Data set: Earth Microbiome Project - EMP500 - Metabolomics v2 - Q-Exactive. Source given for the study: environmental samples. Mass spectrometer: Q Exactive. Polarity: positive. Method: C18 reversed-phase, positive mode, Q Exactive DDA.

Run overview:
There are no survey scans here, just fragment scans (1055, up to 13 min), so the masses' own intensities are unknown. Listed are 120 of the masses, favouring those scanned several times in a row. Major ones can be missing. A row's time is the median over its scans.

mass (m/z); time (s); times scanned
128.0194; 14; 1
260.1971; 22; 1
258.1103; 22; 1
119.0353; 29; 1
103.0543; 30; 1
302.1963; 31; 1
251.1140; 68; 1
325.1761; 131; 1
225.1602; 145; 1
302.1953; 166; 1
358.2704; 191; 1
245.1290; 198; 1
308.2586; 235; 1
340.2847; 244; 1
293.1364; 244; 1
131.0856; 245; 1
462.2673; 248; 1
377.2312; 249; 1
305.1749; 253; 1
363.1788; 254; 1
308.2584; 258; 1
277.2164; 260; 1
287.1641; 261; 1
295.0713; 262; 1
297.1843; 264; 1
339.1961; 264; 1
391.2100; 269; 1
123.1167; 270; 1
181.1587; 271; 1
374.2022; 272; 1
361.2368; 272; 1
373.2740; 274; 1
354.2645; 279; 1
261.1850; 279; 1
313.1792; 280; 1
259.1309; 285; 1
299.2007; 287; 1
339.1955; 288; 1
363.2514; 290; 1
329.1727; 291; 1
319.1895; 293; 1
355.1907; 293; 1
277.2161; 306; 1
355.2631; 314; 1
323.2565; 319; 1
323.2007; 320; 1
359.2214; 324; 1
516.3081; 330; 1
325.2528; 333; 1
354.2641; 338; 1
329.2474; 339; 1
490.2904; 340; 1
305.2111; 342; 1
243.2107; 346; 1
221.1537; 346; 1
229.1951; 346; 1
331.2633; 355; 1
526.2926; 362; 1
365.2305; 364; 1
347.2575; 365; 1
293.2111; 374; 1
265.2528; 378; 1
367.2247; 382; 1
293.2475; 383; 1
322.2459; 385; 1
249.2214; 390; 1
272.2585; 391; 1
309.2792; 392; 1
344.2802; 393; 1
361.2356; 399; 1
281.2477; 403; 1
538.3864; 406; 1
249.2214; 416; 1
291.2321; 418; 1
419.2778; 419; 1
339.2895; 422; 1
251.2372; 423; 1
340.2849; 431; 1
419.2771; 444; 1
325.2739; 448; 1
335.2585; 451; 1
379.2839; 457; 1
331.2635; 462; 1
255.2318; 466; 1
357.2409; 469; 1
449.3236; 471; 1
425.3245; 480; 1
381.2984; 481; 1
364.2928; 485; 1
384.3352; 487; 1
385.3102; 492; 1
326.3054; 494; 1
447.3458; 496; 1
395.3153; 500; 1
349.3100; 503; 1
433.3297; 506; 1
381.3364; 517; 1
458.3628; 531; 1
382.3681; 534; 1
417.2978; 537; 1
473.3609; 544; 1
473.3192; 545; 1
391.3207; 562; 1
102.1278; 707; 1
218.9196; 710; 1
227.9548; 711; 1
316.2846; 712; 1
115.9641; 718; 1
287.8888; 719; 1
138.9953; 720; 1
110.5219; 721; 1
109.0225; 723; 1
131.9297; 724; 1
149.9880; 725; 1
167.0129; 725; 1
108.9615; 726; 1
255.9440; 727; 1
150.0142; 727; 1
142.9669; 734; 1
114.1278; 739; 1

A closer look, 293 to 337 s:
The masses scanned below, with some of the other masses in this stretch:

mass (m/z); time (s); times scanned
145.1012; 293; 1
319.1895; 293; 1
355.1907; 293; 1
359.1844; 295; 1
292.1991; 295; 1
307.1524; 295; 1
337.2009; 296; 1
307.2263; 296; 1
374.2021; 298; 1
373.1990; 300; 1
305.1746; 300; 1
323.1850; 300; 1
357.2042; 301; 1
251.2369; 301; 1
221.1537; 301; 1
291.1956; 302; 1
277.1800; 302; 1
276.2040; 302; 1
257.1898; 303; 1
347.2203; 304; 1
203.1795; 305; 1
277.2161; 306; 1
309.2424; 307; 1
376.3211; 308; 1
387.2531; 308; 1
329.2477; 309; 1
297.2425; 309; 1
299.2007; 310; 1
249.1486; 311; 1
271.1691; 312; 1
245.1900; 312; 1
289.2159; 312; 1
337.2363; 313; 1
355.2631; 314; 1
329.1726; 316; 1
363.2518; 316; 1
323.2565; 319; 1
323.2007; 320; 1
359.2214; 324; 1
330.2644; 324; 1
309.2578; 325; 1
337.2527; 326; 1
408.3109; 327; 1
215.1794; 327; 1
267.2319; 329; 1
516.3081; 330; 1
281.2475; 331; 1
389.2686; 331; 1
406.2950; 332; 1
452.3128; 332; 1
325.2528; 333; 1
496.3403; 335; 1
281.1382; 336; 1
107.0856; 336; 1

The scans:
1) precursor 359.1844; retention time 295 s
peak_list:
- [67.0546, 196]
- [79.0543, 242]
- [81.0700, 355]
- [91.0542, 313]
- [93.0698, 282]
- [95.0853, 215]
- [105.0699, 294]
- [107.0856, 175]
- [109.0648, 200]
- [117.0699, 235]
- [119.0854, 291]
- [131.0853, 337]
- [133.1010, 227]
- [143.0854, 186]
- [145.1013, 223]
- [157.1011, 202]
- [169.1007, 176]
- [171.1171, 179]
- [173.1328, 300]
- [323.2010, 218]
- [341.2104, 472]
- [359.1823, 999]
Small ions: 173.1328 C13H17+, 171.1171 C13H15+, 157.1011 C12H13+, 143.0854 C11H11+, 119.0854 C9H11+, 117.0699 C9H9+, 109.0648 C7H9O+, 107.0856 C8H11+, 105.0699 C8H9+, 95.0853 C7H11+, 93.0698 C7H9+, 91.0542 C7H7+, 81.0700 C6H9+, 79.0543 C6H7+, 67.0546 C5H7+. Commonly read as 91.0542 (benzyl or tropylium), though other structures fit. No confident formula. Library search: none.

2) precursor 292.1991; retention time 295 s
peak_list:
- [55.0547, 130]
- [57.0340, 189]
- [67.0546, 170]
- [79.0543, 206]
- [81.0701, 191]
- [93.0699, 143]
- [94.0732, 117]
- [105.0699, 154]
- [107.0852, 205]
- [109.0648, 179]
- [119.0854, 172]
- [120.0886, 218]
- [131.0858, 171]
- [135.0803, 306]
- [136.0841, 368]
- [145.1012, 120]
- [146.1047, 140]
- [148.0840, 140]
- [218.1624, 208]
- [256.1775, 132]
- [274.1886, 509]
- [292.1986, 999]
Ion formula C18H27O3+; adduct and structure open. The selected precursor is its M+1 isotope peak.

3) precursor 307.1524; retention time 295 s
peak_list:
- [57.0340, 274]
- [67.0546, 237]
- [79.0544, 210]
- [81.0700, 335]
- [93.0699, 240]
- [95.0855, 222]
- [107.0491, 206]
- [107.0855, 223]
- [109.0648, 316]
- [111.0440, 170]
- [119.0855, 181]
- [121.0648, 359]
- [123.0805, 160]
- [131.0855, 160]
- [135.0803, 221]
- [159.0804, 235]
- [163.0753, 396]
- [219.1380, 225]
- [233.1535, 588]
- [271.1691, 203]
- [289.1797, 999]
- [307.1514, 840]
Likely formula C15H24O5 ([M+Na]+, ion C15H24NaO5+). This scan alone may not settle the call. Estimated probability 0.80.
Peak formulas, by exact mass: 307.1514 C15H24NaO5+ precursor | 233.1535 C15H21O2+ | 219.1380 C14H19O2+ | 163.0753 C10H11O2+ | 159.0804 C11H11O+ | 135.0803 C9H11O+ | 123.0805 C8H11O+ | 121.0648 C8H9O+ | 119.0855 C9H11+ | 111.0440 C6H7O2+ | 109.0648 C7H9O+ | 107.0855 C8H11+ | 107.0491 C7H7O+ | 95.0855 C7H11+ | 93.0699 C7H9+ | 81.0700 C6H9+ | 79.0544 C6H7+ | 67.0546 C5H7+ | 57.0340 C3H5O+

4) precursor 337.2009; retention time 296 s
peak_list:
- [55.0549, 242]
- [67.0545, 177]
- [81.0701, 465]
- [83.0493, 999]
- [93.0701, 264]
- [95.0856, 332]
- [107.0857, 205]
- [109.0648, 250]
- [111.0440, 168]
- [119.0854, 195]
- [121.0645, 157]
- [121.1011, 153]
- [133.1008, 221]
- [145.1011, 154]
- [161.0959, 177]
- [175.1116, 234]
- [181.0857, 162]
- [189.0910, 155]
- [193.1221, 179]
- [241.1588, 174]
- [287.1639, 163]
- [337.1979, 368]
Likely formula C19H28O5 ([M+H]+, ion C19H29O5+). Estimated probability 0.82.
Ranked candidates for C19H28O5 [M+H]+: miliusane I, COC1CC(=O)C2(CC(=O)OC2C=C(C)CCC=C(C)C)CC1O, p=10% | other, p=90%
Peak formulas, by exact mass: 337.1979 C19H29O5+ precursor | 287.1639 C18H23O3+ | 241.1588 C17H21O+ | 193.1221 C12H17O2+ | 189.0910 C12H13O2+ | 181.0857 C10H13O3+ | 175.1116 C12H15O+ | 161.0959 C11H13O+ | 121.0645 C8H9O+ | 119.0854 C9H11+ | 111.0440 C6H7O2+ | 109.0648 C7H9O+ | 107.0857 C8H11+ | 95.0856 C7H11+ | 93.0701 C7H9+ | 83.0493 C5H7O+ | 81.0701 C6H9+ | 67.0545 C5H7+ | 55.0549 C4H7+

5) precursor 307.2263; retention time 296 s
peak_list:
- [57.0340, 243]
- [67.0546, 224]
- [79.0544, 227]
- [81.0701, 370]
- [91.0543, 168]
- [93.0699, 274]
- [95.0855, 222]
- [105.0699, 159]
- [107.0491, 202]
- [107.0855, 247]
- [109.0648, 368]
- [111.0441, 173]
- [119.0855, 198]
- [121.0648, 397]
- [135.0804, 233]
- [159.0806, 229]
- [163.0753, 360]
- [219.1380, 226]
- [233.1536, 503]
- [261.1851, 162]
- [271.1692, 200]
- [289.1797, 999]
Tentative composition C19H31O3+. Estimated probability 0.54.
Peak formulas, by exact mass: 261.1851 C17H25O2+ loss of C2H6O | 233.1536 C15H21O2+ loss of C4H10O | 219.1380 C14H19O2+ loss of C5H12O | 163.0753 C10H11O2+ | 159.0806 C11H11O+ | 135.0804 C9H11O+ | 121.0648 C8H9O+ | 119.0855 C9H11+ | 111.0441 C6H7O2+ | 109.0648 C7H9O+ | 107.0855 C8H11+ | 107.0491 C7H7O+ | 105.0699 C8H9+ | 95.0855 C7H11+ | 93.0699 C7H9+ | 91.0543 C7H7+ | 81.0701 C6H9+ | 79.0544 C6H7+ | 67.0546 C5H7+ | 57.0340 C3H5O+

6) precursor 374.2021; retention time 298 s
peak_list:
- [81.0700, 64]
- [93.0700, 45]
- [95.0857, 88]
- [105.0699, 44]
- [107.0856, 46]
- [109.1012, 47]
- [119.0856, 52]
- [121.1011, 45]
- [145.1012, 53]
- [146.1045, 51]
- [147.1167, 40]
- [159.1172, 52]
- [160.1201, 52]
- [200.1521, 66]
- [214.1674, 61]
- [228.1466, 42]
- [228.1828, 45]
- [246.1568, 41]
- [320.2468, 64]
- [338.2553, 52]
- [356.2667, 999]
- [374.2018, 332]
Tentative composition C20H30NaO5+. The selected precursor is its M+1 isotope peak.

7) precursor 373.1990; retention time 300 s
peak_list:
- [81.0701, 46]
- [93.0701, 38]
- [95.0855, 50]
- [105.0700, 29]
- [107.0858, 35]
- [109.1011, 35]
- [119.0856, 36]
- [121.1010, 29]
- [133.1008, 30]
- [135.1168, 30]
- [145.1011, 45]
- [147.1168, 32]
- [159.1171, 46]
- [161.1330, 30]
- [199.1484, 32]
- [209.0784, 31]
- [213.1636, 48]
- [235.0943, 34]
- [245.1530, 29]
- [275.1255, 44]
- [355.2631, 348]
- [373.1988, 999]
Likely formula C20H30O5 ([M+Na]+, ion C20H30NaO5+). Estimated probability 0.73.
Peak formulas, by exact mass: 373.1988 C20H30NaO5+ precursor | 275.1255 C14H20NaO4+ loss of C6H10O | 245.1530 C16H21O2+ | 235.0943 C11H16NaO4+ | 213.1636 C16H21+ | 209.0784 C9H14NaO4+ | 199.1484 C15H19+ | 161.1330 C12H17+ | 159.1171 C12H15+ | 119.0856 C9H11+ | 109.1011 C8H13+ | 107.0858 C8H11+ | 105.0700 C8H9+ | 95.0855 C7H11+ | 93.0701 C7H9+ | 81.0701 C6H9+

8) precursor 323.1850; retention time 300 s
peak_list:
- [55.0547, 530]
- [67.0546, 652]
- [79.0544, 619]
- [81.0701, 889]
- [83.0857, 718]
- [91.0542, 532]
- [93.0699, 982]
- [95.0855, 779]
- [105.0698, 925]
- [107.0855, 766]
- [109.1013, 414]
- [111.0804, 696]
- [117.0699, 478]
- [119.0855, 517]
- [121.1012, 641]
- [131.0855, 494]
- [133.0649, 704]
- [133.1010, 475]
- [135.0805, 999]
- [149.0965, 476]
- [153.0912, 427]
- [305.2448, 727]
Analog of 5-[5-(acetyloxymethyl)-1,2,4a-trimethyl-7-oxo-3,4,8,8a-tetrahydro-2H-naphthalen-1-yl]-3-methylpentanoic acid (CC(=O)OCC1=CC(=O)CC2C1(C)CCC(C)C2(C)CCC(C)CC(=O)O); mass difference -56.0626, -C4H8. Formula C18H26O5, [M+H]+. Treat the relationship as a lead only.
Peak formulas, by exact mass: 149.0965 C10H13O+ | 135.0805 C9H11O+ | 133.0649 C9H9O+ | 119.0855 C9H11+ | 117.0699 C9H9+ | 109.1013 C8H13+ | 107.0855 C8H11+ | 105.0698 C8H9+ | 95.0855 C7H11+ | 93.0699 C7H9+ | 91.0542 C7H7+ | 83.0857 C6H11+ | 81.0701 C6H9+ | 79.0544 C6H7+ | 67.0546 C5H7+ | 55.0547 C4H7+

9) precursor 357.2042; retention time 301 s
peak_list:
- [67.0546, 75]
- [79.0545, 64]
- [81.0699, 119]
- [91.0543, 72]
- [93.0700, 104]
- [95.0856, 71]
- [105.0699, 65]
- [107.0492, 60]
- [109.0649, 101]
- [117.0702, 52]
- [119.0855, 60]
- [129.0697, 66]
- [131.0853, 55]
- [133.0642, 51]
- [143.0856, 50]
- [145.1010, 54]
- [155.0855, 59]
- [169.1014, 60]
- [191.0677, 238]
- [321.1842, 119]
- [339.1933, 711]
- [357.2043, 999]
Mass differences fit H2O to 339.1933, 2 H2O to 321.1842. Small ions: 155.0855 C12H11+, 143.0856 C11H11+, 129.0697 C10H9+, 119.0855 C9H11+, 117.0702 C9H9+, 109.0649 C7H9O+, 107.0492 C7H7O+, 105.0699 C8H9+, 95.0856 C7H11+, 93.0700 C7H9+, 91.0543 C7H7+, 81.0699 C6H9+, 79.0545 C6H7+, 67.0546 C5H7+. Candidate ion formulas, none certain: C20H30NaO4+, score 0.20. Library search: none.

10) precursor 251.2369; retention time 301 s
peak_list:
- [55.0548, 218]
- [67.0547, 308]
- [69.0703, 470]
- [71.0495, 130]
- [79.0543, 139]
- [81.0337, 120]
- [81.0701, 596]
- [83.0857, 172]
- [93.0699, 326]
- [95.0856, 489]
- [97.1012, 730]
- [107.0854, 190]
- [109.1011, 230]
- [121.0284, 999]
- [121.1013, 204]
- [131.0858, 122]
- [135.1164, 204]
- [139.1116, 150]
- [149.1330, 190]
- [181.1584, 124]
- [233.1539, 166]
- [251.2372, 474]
Tentative composition C17H31O+. Estimated probability 0.80.
Peak formulas, by exact mass: 251.2372 C17H31O+ precursor | 181.1584 C12H21O+ loss of C5H10 | 149.1330 C11H17+ | 139.1116 C9H15O+ | 109.1011 C8H13+ | 107.0854 C8H11+ | 97.1012 C7H13+ | 95.0856 C7H11+ | 93.0699 C7H9+ | 83.0857 C6H11+ | 81.0701 C6H9+ | 81.0337 C5H5O+ | 79.0543 C6H7+ | 71.0495 C4H7O+ | 69.0703 C5H9+ | 67.0547 C5H7+ | 55.0548 C4H7+

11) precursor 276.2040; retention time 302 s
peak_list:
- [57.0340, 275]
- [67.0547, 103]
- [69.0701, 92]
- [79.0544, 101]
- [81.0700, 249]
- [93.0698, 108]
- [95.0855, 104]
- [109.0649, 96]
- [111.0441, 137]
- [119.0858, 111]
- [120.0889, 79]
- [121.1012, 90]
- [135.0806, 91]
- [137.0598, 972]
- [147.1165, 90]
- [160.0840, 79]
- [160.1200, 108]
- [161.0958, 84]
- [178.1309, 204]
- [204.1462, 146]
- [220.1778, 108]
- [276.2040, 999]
Tentative composition C18H27O2+. The selected precursor is its M+1 isotope peak. Estimated probability 0.67.

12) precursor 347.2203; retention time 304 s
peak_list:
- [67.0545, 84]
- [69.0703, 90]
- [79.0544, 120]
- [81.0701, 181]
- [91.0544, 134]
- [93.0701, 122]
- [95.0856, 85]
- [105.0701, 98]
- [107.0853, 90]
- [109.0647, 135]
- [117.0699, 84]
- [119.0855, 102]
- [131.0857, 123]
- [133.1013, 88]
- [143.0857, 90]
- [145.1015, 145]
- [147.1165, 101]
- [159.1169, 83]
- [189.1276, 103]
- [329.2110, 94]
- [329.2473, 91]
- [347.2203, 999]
Tentative composition C19H32NaO4+. Another ion of the same compound would help confirm this. Estimated probability 0.83.
Peak formulas, by exact mass: 347.2203 C19H32NaO4+ precursor | 189.1276 C13H17O+ | 159.1169 C12H15+ | 143.0857 C11H11+ | 119.0855 C9H11+ | 117.0699 C9H9+ | 109.0647 C7H9O+ | 107.0853 C8H11+ | 105.0701 C8H9+ | 95.0856 C7H11+ | 93.0701 C7H9+ | 91.0544 C7H7+ | 81.0701 C6H9+ | 79.0544 C6H7+ | 69.0703 C5H9+ | 67.0545 C5H7+

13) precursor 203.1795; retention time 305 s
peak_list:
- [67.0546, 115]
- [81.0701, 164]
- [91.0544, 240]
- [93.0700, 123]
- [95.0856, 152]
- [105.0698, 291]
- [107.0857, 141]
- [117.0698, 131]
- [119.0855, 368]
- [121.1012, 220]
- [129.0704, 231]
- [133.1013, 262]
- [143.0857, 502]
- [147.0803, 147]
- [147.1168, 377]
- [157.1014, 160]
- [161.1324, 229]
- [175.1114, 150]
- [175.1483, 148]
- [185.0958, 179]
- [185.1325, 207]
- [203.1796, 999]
Ion formula C15H23+; adduct and structure open. Estimated probability 1.00.
Peak formulas, by exact mass: 203.1796 C15H23+ precursor | 175.1483 C13H19+ loss of C2H4 | 161.1324 C12H17+ loss of C3H6 | 119.0855 C9H11+ loss of C6H12 | 117.0698 C9H9+ loss of C6H14 | 107.0857 C8H11+ loss of C7H12 | 105.0698 C8H9+ loss of C7H14 | 95.0856 C7H11+ | 93.0700 C7H9+ | 91.0544 C7H7+ | 81.0701 C6H9+ | 67.0546 C5H7+

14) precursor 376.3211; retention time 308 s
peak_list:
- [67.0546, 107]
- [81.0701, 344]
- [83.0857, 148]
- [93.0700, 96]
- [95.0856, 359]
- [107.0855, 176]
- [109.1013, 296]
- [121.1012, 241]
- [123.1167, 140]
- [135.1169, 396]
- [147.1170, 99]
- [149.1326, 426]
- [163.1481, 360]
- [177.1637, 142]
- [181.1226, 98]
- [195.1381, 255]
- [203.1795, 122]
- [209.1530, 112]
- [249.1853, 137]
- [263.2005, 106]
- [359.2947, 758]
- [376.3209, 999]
Ion formula C24H42NO2+; adduct and structure open. Estimated probability 1.00. Class: Steroids and steroid derivatives.
Peak formulas, by exact mass: 376.3209 C24H42NO2+ precursor | 359.2947 C24H39O2+ loss of NH3 | 263.2005 C17H27O2+ | 249.1853 C16H25O2+ | 209.1530 C13H21O2+ | 203.1795 C15H23+ | 195.1381 C12H19O2+ | 181.1226 C11H17O2+ | 177.1637 C13H21+ | 163.1481 C12H19+ | 149.1326 C11H17+ | 123.1167 C9H15+ | 109.1013 C8H13+ | 107.0855 C8H11+ | 95.0856 C7H11+ | 93.0700 C7H9+ | 83.0857 C6H11+ | 81.0701 C6H9+ | 67.0546 C5H7+

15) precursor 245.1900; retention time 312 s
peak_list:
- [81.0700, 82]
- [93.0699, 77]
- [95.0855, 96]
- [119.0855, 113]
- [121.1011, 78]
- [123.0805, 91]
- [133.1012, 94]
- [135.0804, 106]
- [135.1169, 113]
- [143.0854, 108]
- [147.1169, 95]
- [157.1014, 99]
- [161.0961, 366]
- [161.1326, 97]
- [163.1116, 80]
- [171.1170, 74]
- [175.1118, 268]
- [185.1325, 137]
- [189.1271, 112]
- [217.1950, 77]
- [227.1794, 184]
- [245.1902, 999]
Ion formula C17H25O+; adduct and structure open. Estimated probability 1.00.
Peak formulas, by exact mass: 245.1902 C17H25O+ precursor | 227.1794 C17H23+ loss of H2O | 217.1950 C16H25+ loss of CO | 189.1271 C13H17O+ loss of C4H8 | 185.1325 C14H17+ loss of C3H8O | 175.1118 C12H15O+ loss of C5H10 | 171.1170 C13H15+ loss of C4H10O | 163.1116 C11H15O+ loss of C6H10 | 161.1326 C12H17+ loss of C5H8O | 161.0961 C11H13O+ loss of C6H12 | 157.1014 C12H13+ loss of C5H12O | 143.0854 C11H11+ | 135.0804 C9H11O+ | 123.0805 C8H11O+ | 119.0855 C9H11+ | 95.0855 C7H11+ | 93.0699 C7H9+ | 81.0700 C6H9+

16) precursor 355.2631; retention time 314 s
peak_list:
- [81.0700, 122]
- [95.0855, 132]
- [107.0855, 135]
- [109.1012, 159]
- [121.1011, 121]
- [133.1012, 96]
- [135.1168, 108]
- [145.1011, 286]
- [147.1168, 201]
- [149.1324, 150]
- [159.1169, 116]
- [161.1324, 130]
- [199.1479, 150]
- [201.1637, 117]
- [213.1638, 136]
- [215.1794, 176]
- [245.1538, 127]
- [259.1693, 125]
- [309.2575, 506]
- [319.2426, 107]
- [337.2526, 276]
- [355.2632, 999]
Level 2: 12-Ketolithocholic acid | C24H38O4 | [M+H-2H2O]+ | CC(CCC(=O)O)C1CCC2C3CCC4CC(O)CCC4(C)C3CC(=O)C12C.
Peak formulas, by exact mass: 355.2632 C24H35O2+ precursor | 337.2526 C24H33O+ loss of H2O | 319.2426 C24H31+ loss of 2 H2O | 309.2575 C23H33+ loss of CH2O2 | 259.1693 C17H23O2+ loss of C7H12 | 245.1538 C16H21O2+ | 215.1794 C16H23+ | 213.1638 C16H21+ | 201.1637 C15H21+ | 199.1479 C15H19+ | 161.1324 C12H17+ | 159.1169 C12H15+ | 149.1324 C11H17+ | 109.1012 C8H13+ | 107.0855 C8H11+ | 95.0855 C7H11+

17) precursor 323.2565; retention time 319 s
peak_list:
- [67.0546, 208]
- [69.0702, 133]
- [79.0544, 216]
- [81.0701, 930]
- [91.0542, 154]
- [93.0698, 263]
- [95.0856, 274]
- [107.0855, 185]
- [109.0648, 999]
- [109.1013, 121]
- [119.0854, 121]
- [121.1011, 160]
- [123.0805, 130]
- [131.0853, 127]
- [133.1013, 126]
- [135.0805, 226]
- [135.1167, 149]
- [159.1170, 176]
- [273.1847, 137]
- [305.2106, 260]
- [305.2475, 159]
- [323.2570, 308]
Small ions: 135.0805 C9H11O+, 123.0805 C8H11O+, 119.0854 C9H11+, 109.1013 C8H13+, 109.0648 C7H9O+, 107.0855 C8H11+, 95.0856 C7H11+, 93.0698 C7H9+, 91.0542 C7H7+, 81.0701 C6H9+, 79.0544 C6H7+, 69.0702 C5H9+, 67.0546 C5H7+. Commonly read as 91.0542 (benzyl or tropylium), though other structures fit. No confident formula. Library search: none.

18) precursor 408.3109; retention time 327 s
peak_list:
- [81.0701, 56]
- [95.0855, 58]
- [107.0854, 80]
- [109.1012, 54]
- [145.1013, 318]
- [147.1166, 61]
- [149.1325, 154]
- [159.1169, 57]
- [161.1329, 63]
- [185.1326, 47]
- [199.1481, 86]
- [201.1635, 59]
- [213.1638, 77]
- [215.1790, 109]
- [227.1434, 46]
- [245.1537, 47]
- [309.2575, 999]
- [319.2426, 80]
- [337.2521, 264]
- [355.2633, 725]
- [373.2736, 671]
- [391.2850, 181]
Level 3: C24H38O4 | [M+NH4]+ | 12-Ketolithocholic acid or isomer | CC(CCC(=O)O)C1CCC2C3CCC4CC(O)CCC4(C)C3CC(=O)C12C. Class: Lipids and lipid-like molecules / Steroids and steroid derivatives.
Peak formulas, by exact mass: 391.2850 C24H39O4+ loss of NH3 | 373.2736 C24H37O3+ loss of H2O + NH3 | 355.2633 C24H35O2+ loss of 2 H2O + NH3 | 337.2521 C24H33O+ | 309.2575 C23H33+ | 215.1790 C16H23+ | 213.1638 C16H21+ | 201.1635 C15H21+ | 199.1481 C15H19+ | 185.1326 C14H17+ | 161.1329 C12H17+ | 159.1169 C12H15+ | 149.1325 C11H17+ | 109.1012 C8H13+ | 107.0854 C8H11+ | 95.0855 C7H11+ | 81.0701 C6H9+

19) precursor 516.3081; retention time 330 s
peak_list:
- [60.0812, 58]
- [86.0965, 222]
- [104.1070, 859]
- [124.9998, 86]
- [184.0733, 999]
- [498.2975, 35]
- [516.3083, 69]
lysophosphatidylcholine; LPC 18:4; C26H46NO7P; [M+H]+.
Peak formulas, by exact mass: 516.3083 C26H47NO7P+ precursor | 184.0733 C5H15NO4P+ | 124.9998 C2H6O4P+ | 104.1070 C5H14NO+ | 86.0965 C5H12N+ | 60.0812 C3H10N+

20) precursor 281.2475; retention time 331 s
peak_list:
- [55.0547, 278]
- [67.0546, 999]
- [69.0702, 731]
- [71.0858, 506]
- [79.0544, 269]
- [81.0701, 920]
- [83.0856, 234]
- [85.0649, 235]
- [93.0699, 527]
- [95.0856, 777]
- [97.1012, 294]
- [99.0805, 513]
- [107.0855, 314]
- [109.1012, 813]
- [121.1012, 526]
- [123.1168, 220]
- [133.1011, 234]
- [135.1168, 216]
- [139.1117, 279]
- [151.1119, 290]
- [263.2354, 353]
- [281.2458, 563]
Tentative: FA 18:2 (C18H32O2, [M+H]+). The isomer Chaulmoogric Acid fits about as well. Compound class: fatty acid.
Peak formulas, by exact mass: 281.2458 C18H33O2+ precursor | 123.1168 C9H15+ | 109.1012 C8H13+ | 107.0855 C8H11+ | 99.0805 C6H11O+ | 97.1012 C7H13+ | 95.0856 C7H11+ | 93.0699 C7H9+ | 85.0649 C5H9O+ | 83.0856 C6H11+ | 81.0701 C6H9+ | 79.0544 C6H7+ | 71.0858 C5H11+ | 69.0702 C5H9+ | 67.0546 C5H7+ | 55.0547 C4H7+

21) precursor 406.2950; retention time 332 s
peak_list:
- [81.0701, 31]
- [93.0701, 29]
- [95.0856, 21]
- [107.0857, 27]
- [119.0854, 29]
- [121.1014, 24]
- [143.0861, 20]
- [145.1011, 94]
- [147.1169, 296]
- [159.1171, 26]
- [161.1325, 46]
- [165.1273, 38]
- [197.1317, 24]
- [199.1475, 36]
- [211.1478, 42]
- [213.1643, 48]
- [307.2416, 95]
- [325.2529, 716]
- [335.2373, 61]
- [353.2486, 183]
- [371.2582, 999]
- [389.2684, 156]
Ion formula C24H40NO4+; adduct and structure open. Estimated probability 1.00.
Peak formulas, by exact mass: 389.2684 C24H37O4+ loss of NH3 | 371.2582 C24H35O3+ loss of H2O + NH3 | 353.2486 C24H33O2+ loss of 2 H2O + NH3 | 335.2373 C24H31O+ | 325.2529 C23H33O+ | 307.2416 C23H31+ | 213.1643 C16H21+ | 211.1478 C16H19+ | 161.1325 C12H17+

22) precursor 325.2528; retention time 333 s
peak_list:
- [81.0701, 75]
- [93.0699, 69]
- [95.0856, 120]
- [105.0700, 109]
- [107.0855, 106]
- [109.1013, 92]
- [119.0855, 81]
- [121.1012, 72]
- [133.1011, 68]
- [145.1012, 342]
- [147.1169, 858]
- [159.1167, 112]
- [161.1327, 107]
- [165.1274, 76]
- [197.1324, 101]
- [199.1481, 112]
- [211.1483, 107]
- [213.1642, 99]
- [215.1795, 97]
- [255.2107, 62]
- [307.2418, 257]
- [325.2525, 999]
Ion formula C23H33O+; adduct and structure open. Estimated probability 0.99.
Peak formulas, by exact mass: 325.2525 C23H33O+ precursor | 307.2418 C23H31+ loss of H2O | 255.2107 C19H27+ loss of C4H6O | 215.1795 C16H23+ | 213.1642 C16H21+ | 211.1483 C16H19+ | 199.1481 C15H19+ | 197.1324 C15H17+ | 165.1274 C11H17O+ | 161.1327 C12H17+ | 159.1167 C12H15+ | 119.0855 C9H11+ | 109.1013 C8H13+ | 107.0855 C8H11+ | 105.0700 C8H9+ | 95.0856 C7H11+ | 93.0699 C7H9+ | 81.0701 C6H9+

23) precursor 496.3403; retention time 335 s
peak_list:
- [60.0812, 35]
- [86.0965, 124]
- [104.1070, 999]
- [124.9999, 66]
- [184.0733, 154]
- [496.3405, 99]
[M+H]+ of C24H50NO7P. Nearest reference: LPC 16:0; the fit is partial. Branching and the place of the chain on the backbone are not determined. Class: lysophosphatidylcholine.
Peak formulas, by exact mass: 496.3405 C24H51NO7P+ precursor | 184.0733 C5H15NO4P+ | 124.9999 C2H6O4P+ | 104.1070 C5H14NO+ | 86.0965 C5H12N+ | 60.0812 C3H10N+

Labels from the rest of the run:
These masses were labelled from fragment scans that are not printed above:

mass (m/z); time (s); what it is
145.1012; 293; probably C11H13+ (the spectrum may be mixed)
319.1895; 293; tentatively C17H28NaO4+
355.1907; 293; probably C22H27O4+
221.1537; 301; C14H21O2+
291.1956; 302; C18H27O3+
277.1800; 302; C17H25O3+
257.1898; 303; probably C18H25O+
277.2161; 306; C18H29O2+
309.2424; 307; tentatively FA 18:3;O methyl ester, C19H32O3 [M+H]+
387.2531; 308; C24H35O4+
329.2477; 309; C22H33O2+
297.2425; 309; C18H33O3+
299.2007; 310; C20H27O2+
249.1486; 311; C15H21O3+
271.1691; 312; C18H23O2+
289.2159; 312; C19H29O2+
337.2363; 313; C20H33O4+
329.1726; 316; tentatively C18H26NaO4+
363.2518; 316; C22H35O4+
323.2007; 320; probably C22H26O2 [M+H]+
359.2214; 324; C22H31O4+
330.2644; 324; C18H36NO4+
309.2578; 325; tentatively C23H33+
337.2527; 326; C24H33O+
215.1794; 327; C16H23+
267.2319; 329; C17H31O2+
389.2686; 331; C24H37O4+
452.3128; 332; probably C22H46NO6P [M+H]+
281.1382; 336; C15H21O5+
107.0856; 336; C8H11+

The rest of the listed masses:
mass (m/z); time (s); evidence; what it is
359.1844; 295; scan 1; not assigned
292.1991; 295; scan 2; perhaps an isotope peak of C18H27O3+
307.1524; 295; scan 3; probably C15H24O5 [M+Na]+
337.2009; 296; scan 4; probably C19H28O5 [M+H]+
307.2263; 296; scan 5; tentatively C19H31O3+
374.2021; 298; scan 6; perhaps an isotope peak of C20H30NaO5+
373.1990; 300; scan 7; probably C20H30O5 [M+Na]+
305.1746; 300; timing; probably [M+H-H2O]+ of the molecule that gives 323.1850 (C18H26O5)
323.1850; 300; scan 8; probably C18H26O5 [M+H]+
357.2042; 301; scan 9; not assigned
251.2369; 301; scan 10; tentatively C17H31O+
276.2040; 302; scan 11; perhaps an isotope peak of C18H27O2+
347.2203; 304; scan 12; tentatively C19H32NaO4+
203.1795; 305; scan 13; C15H23+
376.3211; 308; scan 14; C24H42NO2+
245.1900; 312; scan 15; C17H25O+
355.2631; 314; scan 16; putatively 12-Ketolithocholic acid, C24H38O4 [M+H-2H2O]+
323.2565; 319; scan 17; not assigned
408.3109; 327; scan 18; tentatively 12-Ketolithocholic acid or an isomer, C24H38O4 [M+NH4]+
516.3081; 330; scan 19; LPC 18:4, C26H46NO7P [M+H]+
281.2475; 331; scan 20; tentatively FA 18:2 or an isomer, C18H32O2 [M+H]+
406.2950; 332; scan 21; C24H40NO4+
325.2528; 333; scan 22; C23H33O+
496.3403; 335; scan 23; tentatively LPC 16:0 or an isomer, C24H50NO7P [M+H]+

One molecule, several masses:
- At 300 s, 2 masses probably come from one molecule, C18H26O5: 323.1850 [M+H]+ and 305.1746 [M+H-H2O]+.